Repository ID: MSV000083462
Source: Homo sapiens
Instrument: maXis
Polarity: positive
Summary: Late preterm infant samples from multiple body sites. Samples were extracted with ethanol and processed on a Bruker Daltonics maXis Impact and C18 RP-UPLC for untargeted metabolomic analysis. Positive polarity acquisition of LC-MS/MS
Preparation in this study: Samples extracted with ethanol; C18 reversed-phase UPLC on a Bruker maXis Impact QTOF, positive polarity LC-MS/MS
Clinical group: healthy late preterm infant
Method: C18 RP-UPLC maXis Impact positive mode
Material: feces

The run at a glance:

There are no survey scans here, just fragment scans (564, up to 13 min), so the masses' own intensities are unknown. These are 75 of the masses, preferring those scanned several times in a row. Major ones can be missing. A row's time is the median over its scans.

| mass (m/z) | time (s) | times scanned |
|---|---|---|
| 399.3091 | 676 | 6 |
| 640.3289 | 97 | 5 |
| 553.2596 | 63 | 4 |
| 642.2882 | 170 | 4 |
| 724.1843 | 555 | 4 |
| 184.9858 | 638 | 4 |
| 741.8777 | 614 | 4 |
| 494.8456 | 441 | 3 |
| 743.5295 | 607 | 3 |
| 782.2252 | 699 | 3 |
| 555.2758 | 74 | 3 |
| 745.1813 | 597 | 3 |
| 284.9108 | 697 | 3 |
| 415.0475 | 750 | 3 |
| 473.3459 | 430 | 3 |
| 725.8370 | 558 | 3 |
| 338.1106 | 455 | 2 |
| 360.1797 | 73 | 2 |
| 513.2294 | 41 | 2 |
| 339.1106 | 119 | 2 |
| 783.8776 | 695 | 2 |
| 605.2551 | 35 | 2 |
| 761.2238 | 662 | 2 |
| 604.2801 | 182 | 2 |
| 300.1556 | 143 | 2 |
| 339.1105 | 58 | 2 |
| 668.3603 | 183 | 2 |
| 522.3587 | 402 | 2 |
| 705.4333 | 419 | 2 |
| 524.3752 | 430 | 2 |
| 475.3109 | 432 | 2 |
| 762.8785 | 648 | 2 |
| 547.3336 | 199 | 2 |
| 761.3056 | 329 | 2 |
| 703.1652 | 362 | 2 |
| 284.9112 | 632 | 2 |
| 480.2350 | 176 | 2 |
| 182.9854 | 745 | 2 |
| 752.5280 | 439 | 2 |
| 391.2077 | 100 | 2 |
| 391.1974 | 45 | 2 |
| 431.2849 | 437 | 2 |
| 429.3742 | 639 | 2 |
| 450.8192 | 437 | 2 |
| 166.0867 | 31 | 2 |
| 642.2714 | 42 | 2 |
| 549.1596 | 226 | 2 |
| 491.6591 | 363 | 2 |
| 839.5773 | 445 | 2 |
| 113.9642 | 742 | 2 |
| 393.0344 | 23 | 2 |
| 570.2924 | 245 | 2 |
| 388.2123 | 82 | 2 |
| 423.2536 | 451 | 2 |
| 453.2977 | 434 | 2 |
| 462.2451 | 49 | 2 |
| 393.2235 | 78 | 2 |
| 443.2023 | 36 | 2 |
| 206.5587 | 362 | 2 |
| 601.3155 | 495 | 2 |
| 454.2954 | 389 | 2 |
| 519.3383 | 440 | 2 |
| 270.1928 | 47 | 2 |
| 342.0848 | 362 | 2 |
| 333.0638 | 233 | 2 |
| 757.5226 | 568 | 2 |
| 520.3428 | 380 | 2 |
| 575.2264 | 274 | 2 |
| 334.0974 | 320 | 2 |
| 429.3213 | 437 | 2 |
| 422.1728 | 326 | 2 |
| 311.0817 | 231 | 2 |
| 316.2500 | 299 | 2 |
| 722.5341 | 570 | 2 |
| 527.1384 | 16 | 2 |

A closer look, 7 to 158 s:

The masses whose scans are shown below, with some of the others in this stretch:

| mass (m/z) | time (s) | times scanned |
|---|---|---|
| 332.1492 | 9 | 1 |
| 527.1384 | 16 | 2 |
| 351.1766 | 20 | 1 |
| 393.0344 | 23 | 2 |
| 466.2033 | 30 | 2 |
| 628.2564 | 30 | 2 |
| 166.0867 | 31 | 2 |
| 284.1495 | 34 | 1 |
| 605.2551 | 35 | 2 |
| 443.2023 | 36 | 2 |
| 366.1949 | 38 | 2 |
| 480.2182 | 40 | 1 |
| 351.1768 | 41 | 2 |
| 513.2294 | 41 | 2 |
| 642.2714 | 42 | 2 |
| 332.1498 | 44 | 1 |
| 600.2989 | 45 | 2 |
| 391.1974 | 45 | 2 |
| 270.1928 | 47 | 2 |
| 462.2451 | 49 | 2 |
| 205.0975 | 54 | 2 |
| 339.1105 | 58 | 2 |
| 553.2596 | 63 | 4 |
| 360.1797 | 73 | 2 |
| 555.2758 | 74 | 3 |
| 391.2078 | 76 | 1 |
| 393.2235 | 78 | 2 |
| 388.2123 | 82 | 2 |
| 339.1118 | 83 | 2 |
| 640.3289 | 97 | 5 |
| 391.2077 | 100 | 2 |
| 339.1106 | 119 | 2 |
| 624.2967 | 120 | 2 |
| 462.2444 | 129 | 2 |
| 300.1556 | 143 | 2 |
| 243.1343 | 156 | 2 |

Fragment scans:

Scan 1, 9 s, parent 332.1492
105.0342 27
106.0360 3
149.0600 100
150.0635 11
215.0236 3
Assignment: C18H18O5, seen as [M+NH4]+; assigned to Diethylene glycol dibenzoate, O=C(OCCOCCOC(=O)c1ccccc1)c1ccccc1. Class: Benzene and substituted derivatives.
Assigned peaks: 149.0600: C9H9O2+ (piece *CCOC(=O)c1ccccc1); 105.0342: C7H5O+ benzoyl
Ranked candidates for C18H18O5 [M+NH4]+: Diethylene glycol dibenzoate, O=C(OCCOCCOC(=O)c1ccccc1)c1ccccc1, p=0.97; something else, p=0.03

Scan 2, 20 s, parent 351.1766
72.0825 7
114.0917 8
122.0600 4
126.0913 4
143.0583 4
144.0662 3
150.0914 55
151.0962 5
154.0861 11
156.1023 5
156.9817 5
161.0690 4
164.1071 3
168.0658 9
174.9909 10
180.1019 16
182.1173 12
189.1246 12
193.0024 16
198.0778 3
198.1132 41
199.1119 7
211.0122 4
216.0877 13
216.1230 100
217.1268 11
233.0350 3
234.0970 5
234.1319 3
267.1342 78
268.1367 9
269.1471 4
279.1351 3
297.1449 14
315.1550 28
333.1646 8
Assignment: Ion C14H27N2O8+, likely [M+H]+ of C14H26N2O8; structure open.
Assigned peaks: 315.1550: C14H23N2O6+ (2 H2O lost); 297.1449: C14H21N2O5+ (3 H2O lost); 267.1342: C13H19N2O4+; 234.0970: C9H16NO6+ (C5H11NO2 lost); 216.1230: C10H18NO4+ (C4H9NO4 lost); 216.0877: C9H14NO5+ (C5H13NO3 lost); 198.1132: C10H16NO3+ (C4H11NO5 lost); 189.1246: C8H17N2O3+ (C6H10O5 lost); 182.1173: C10H16NO2+ (C4H11NO6 lost); 180.1019: C10H14NO2+; 168.0658: C8H10NO3+; 156.1023: C8H14NO2+ (C6H13NO6 lost); 154.0861: C8H12NO2+ (C6H15NO6 lost); 150.0914: C9H12NO+; 114.0917: C6H12NO+

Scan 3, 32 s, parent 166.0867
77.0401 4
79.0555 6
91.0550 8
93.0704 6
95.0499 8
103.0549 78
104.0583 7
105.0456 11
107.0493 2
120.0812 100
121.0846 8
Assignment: C9H11NO2, seen as [M+H]+. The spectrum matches Phenylalanine, NC(Cc1ccccc1)C(=O)O (MSI level 2). Isomers are not excluded.
Assigned peaks: 120.0812: C8H10N+ phenylalanine immonium; 103.0549: C8H7+ (CH5NO2 lost); 95.0499: C6H7O+ (C3H5NO lost); 93.0704: C7H9+ (piece *Cc1ccccc1); 91.0550: C7H7+ benzyl/tropylium; 79.0555: C6H7+ (piece *c1ccccc1)

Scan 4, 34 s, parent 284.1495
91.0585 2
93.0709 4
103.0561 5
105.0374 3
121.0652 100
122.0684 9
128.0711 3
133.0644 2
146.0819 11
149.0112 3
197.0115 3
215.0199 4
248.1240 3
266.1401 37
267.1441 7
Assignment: Ion C14H22NO5+, likely [M+H]+ of C14H21NO5; structure open.
Assigned peaks: 266.1401: C14H20NO4+ (H2O lost); 146.0819: C6H12NO3+ (C8H10O2 lost); 121.0652: C8H9O+ (C6H13NO4 lost); 93.0709: C7H9+ (C7H13NO5 lost)
Ranked candidates for C14H21NO5 [M+H]+: OCC1C(O)C(O)C(O)CN1CCc1ccc(O)cc1 (in silico), p=0.14; something else, p=0.86

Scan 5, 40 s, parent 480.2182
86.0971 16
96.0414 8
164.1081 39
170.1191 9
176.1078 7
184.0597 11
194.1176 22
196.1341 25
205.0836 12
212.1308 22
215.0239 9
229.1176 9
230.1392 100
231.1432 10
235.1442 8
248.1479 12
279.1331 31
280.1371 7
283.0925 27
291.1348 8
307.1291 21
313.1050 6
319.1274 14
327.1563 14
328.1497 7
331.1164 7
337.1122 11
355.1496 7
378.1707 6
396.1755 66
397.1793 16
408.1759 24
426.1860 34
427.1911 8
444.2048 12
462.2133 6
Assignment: Ion C19H34N3O11+, likely [M+H]+ of C19H33N3O11; structure open.
Assigned peaks: 462.2133: C19H32N3O10+ (H2O lost); 331.1164: C13H19N2O8+ (C6H15NO3 lost); 327.1563: C15H23N2O6+ (C4H11NO5 lost); 235.1442: C13H19N2O2+; 230.1392: C11H20NO4+; 229.1176: C10H17N2O4+; 212.1308: C14H16N2+•; 205.0836: C7H13N2O5+; 196.1341: C11H18NO2+; 194.1176: C11H16NO2+; 176.1078: C11H14NO+; 170.1191: C9H16NO2+; 164.1081: C10H14NO+; 86.0971: C5H12N+

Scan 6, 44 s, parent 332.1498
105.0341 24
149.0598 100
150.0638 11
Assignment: C18H18O5, seen as [M+NH4]+; assigned to Diethylene glycol dibenzoate, O=C(OCCOCCOC(=O)c1ccccc1)c1ccccc1. Class: Benzene and substituted derivatives.
Assigned peaks: 149.0598: C9H9O2+ (piece *CCOC(=O)c1ccccc1); 105.0341: C7H5O+ benzoyl
Ranked candidates for C18H18O5 [M+NH4]+: Diethylene glycol dibenzoate, O=C(OCCOCCOC(=O)c1ccccc1)c1ccccc1, p=0.97; something else, p=0.03

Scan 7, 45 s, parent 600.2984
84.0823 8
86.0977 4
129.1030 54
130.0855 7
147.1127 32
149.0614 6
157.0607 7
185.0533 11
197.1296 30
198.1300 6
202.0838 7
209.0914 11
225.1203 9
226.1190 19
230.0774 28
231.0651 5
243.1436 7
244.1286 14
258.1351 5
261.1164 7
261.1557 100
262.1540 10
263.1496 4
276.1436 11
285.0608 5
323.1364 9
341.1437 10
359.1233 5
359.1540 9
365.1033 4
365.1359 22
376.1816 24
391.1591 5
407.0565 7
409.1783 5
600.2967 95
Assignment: Ion C25H42N7O10+, likely [M+H]+ of C25H41N7O10; structure open.
Assigned peaks: 600.2967: precursor; 365.1359: C17H21N2O7+; 359.1540: C9H23N6O9+; 359.1233: C13H19N4O8+; 230.0774: C8H12N3O5+; 226.1190: C10H16N3O3+; 225.1203: C6H17N4O5+; 197.1296: C10H17N2O2+; 157.0607: C6H9N2O3+; 149.0614: C9H9O2+; 147.1127: C6H15N2O2+; 129.1030: C6H13N2O+; 86.0977: C5H12N+; 84.0823: C5H10N+
Ranked candidates for C25H41N7O10 [M+H]+: CCC(C)C(NC(=O)C1CCC(=O)N1)C(=O)NC(CC(=O)O)C(=O)NC(CC(N)=O)C(=O)NC(CCCCN)C(=O)O (in silico), p=0.15; something else, p=0.85

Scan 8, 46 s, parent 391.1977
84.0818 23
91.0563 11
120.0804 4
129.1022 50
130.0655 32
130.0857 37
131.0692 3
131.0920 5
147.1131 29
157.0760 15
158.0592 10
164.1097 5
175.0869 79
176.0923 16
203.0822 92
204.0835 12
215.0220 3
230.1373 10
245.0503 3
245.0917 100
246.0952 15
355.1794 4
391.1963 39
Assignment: Ion C19H27N4O5+, likely [M+H]+ of C19H26N4O5; structure open.
Assigned peaks: 391.1963: precursor; 355.1794: C19H23N4O3+ (2 H2O lost); 245.0917: C13H13N2O3+ (C6H14N2O2 lost); 203.0822: C11H11N2O2+ (C8H16N2O3 lost); 175.0869: C10H11N2O+; 157.0760: C10H9N2+; 147.1131: C6H15N2O2+; 130.0655: C9H8N+; 129.1022: C6H13N2O+; 84.0818: C5H10N+
Ranked candidates for C19H26N4O5 [M+H]+: NCCCCC(NC(=O)CC1NC(=O)C(Cc2ccccc2)NC1=O)C(=O)O (in silico), p=0.19; something else, p=0.81

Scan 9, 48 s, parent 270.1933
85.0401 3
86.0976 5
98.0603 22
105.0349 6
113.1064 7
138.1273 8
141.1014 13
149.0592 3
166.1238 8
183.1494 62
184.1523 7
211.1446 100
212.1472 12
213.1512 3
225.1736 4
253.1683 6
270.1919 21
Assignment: Ion C12H24N5O2+, likely [M+H]+ of C12H23N5O2; structure open.
Assigned peaks: 270.1919: precursor; 253.1683: C12H21N4O2+ (NH3 lost); 211.1446: C11H19N2O2+ (CH5N3 lost); 183.1494: C10H19N2O+ (C2H5N3O lost); 166.1238: C10H16NO+ (C2H8N4O lost); 138.1273: C9H16N+ (C3H8N4O2 lost); 105.0349: C7H5O+; 98.0603: C5H8NO+ (C7H16N4O lost); 86.0976: C5H12N+ (C7H12N4O2 lost)
Ranked candidates for C12H23N5O2 [M+H]+: cyclo(L-Leu-Arg), CC(C)CC1NC(=O)C(CCCNC(=N)N)NC1=O, p=0.44; CCC(C)C1NC(=O)C(CCCNC(=N)N)NC1=O (in silico), p=0.07; something else, p=0.49

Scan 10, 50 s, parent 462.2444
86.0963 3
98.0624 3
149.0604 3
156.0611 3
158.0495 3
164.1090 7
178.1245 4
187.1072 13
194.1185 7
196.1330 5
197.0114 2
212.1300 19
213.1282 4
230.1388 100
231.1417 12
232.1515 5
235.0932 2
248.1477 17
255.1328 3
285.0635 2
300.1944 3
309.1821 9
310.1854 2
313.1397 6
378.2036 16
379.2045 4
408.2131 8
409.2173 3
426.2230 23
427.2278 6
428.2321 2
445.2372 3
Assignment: Ion C20H36N3O9+, likely [M+H]+ of C20H35N3O9; structure open. Class: Carboxylic acids and derivatives.
Assigned peaks: 426.2230: C20H32N3O7+ (2 H2O lost); 408.2131: C20H30N3O6+ (3 H2O lost); 378.2036: C19H28N3O5+; 313.1397: C14H21N2O6+ (C6H15NO3 lost); 309.1821: C16H25N2O4+ (C4H11NO5 lost); 230.1388: C11H20NO4+; 212.1300: C11H18NO3+; 196.1330: C11H18NO2+; 194.1185: C11H16NO2+; 187.1072: C8H15N2O3+; 178.1245: C11H16NO+; 164.1090: C10H14NO+
Ranked candidates for C20H35N3O9 [M+H]+: CCC(C)C(NCC(=O)C(O)C(O)C(O)CO)C(=O)N1CCCC1C(=O)NC(C)C(=O)O (in silico), p=0.09; CC(C)CC(NCC(=O)C(O)C(O)C(O)CO)C(=O)N1CCCC1C(=O)NC(C)C(=O)O (in silico), p=0.09; something else, p=0.82

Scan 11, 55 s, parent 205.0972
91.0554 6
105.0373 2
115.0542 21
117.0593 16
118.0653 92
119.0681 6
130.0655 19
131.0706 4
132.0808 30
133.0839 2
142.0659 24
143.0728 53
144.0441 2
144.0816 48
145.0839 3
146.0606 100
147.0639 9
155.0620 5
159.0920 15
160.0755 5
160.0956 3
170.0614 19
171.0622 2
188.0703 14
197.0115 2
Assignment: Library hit: Tryptophan; C11H12N2O2; [M+H]+; NC(Cc1c[nH]c2ccccc12)C(=O)O. (Indoles and derivatives).
Assigned peaks: 188.0703: C11H10NO2+ (NH3 lost); 170.0614: C11H8NO+ (H2O + NH3 lost); 159.0920: C10H11N2+ tryptophan immonium; 146.0606: C9H8NO+ (C2H5NO lost); 144.0816: C10H10N+ (CH3NO2 lost); 143.0728: C10H9N+•; 142.0659: C10H8N+ (CH5NO2 lost); 132.0808: C9H10N+ (piece *Cc1c[nH]c2ccccc12); 130.0655: C9H8N+ indolylmethyl (quinolinium); 118.0653: C8H8N+ (piece *c1c[nH]c2ccccc12); 115.0542: C9H7+ (C2H6N2O2 lost); 91.0554: C7H7+ (C4H6N2O2 lost)

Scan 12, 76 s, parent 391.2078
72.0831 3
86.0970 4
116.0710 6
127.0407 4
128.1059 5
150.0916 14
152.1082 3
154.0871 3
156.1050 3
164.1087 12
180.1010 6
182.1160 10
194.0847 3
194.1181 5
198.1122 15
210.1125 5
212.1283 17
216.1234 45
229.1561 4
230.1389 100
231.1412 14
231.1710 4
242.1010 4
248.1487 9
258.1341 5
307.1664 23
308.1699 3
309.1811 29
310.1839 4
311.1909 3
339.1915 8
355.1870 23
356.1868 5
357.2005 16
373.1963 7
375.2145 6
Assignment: Ion C17H31N2O8+, likely [M+H]+ of C17H30N2O8; structure open. Class: Carboxylic acids and derivatives.
Assigned peaks: 373.1963: C17H29N2O7+ (H2O lost); 355.1870: C17H27N2O6+ (2 H2O lost); 309.1811: C16H25N2O4+; 307.1664: C16H23N2O4+; 258.1341: C12H20NO5+ (C5H11NO3 lost); 248.1487: C11H22NO5+ (C6H9NO3 lost); 231.1710: C11H23N2O3+ (C6H8O5 lost); 230.1389: C11H20NO4+ (C6H11NO4 lost); 216.1234: C10H18NO4+ (C7H13NO4 lost); 212.1283: C11H18NO3+ (C6H13NO5 lost); 210.1125: C11H16NO3+ (C6H15NO5 lost); 198.1122: C10H16NO3+ (C7H15NO5 lost); 194.1181: C11H16NO2+ (C6H15NO6 lost); 164.1087: C10H14NO+; 150.0916: C9H12NO+; 116.0710: C5H10NO2+
Ranked candidates for C17H30N2O8 [M+H]+: CC(C)CC(NCC(=O)C(O)C(O)C(O)CO)C(=O)N1CCCC1C(=O)O (in silico), p=0.12; CCC(C)C(NCC(=O)C(O)C(O)C(O)CO)C(=O)N1CCCC1C(=O)O (in silico), p=0.04; something else, p=0.84

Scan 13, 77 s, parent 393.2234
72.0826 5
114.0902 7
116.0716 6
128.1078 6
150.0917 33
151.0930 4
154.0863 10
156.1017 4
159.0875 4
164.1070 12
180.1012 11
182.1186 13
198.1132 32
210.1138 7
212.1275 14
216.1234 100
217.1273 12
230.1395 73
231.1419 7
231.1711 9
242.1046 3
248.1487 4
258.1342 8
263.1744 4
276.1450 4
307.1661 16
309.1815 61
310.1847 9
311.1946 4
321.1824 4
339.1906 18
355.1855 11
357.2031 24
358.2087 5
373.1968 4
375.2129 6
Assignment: Ion C17H33N2O8+, likely [M+H]+ of C17H32N2O8; structure open. Class: Carboxylic acids and derivatives.
Assigned peaks: 375.2129: C17H31N2O7+ (H2O lost); 357.2031: C17H29N2O6+ (2 H2O lost); 309.1815: C16H25N2O4+; 307.1661: C16H23N2O4+; 258.1342: C12H20NO5+ (C5H13NO3 lost); 248.1487: C11H22NO5+ (C6H11NO3 lost); 231.1711: C11H23N2O3+ (C6H10O5 lost); 230.1395: C11H20NO4+ (C6H13NO4 lost); 216.1234: C10H18NO4+ (C7H15NO4 lost); 210.1138: C11H16NO3+; 198.1132: C10H16NO3+ (C7H17NO5 lost); 182.1186: C10H16NO2+; 164.1070: C10H14NO+; 154.0863: C8H12NO2+; 150.0917: C9H12NO+; 128.1078: C7H14NO+; 116.0716: C5H10NO2+

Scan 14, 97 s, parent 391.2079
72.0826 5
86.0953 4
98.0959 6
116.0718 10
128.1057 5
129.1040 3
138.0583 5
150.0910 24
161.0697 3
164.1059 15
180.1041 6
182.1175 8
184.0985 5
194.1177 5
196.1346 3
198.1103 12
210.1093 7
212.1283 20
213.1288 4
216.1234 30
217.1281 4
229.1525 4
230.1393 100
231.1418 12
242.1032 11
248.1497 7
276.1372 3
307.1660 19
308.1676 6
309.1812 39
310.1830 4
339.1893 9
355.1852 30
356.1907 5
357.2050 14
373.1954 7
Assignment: Ion C17H31N2O8+, likely [M+H]+ of C17H30N2O8; structure open. Class: Carboxylic acids and derivatives.
Assigned peaks: 309.1812: C16H25N2O4+; 307.1660: C16H23N2O4+; 248.1497: C11H22NO5+ (C6H9NO3 lost); 242.1032: C11H16NO5+ (C6H15NO3 lost); 230.1393: C11H20NO4+ (C6H11NO4 lost); 216.1234: C10H18NO4+ (C7H13NO4 lost); 212.1283: C11H18NO3+ (C6H13NO5 lost); 194.1177: C11H16NO2+ (C6H15NO6 lost); 184.0985: C9H14NO3+; 182.1175: C10H16NO2+; 180.1041: C10H14NO2+; 150.0910: C9H12NO+; 116.0718: C5H10NO2+; 98.0959: C6H12N+
Ranked candidates for C17H30N2O8 [M+H]+: CC(C)CC(NCC(=O)C(O)C(O)C(O)CO)C(=O)N1CCCC1C(=O)O (in silico), p=0.12; CCC(C)C(NCC(=O)C(O)C(O)C(O)CO)C(=O)N1CCCC1C(=O)O (in silico), p=0.04; something else, p=0.84

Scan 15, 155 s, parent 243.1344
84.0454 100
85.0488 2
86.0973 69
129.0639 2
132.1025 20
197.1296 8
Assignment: Composition C11H19N2O4+; not identified further. Class: Carboxylic acids and derivatives.
Assigned peaks: 197.1296: C10H17N2O2+ (CH2O2 lost); 132.1025: C6H14NO2+ (C5H5NO2 lost); 86.0973: C5H12N+ (C6H7NO4 lost); 84.0454: C4H6NO+ (C7H13NO3 lost)

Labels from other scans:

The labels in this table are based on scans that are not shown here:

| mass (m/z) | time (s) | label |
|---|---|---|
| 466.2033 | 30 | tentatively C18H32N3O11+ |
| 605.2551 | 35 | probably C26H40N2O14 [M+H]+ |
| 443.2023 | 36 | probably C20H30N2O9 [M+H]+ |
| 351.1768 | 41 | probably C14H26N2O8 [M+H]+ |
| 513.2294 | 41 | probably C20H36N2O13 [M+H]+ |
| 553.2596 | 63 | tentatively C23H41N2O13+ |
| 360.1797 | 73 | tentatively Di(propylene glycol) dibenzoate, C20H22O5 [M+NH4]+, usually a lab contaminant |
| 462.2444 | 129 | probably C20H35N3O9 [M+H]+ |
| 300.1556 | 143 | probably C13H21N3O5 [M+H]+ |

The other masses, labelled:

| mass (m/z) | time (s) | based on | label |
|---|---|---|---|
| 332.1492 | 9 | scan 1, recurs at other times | Diethylene glycol dibenzoate, C18H18O5 [M+NH4]+, usually a lab contaminant (perhaps background, or a peak's tail) |
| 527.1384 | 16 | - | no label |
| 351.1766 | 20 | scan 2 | probably C14H26N2O8 [M+H]+ |
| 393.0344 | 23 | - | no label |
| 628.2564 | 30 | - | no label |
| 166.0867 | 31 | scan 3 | putatively Phenylalanine, C9H11NO2 [M+H]+ |
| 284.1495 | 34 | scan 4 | probably C14H21NO5 [M+H]+ |
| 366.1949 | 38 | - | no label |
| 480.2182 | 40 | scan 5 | probably C19H33N3O11 [M+H]+ |
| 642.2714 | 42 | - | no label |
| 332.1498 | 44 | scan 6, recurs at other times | Diethylene glycol dibenzoate, C18H18O5 [M+NH4]+, usually a lab contaminant (perhaps background, or a peak's tail) |
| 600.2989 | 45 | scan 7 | probably C25H41N7O10 [M+H]+ |
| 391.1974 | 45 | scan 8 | probably C19H26N4O5 [M+H]+ |
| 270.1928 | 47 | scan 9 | probably C12H23N5O2 [M+H]+ |
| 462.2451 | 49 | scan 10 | probably C20H35N3O9 [M+H]+ |
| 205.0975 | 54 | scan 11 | putatively Tryptophan, C11H12N2O2 [M+H]+ |
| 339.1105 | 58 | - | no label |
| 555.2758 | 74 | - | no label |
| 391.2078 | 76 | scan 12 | probably C17H30N2O8 [M+H]+ |
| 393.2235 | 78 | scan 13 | probably C17H32N2O8 [M+H]+ |
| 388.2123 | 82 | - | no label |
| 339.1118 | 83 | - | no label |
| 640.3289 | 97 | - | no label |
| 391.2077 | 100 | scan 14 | probably C17H30N2O8 [M+H]+ |
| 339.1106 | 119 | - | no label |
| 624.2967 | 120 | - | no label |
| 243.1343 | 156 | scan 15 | C11H19N2O4+ |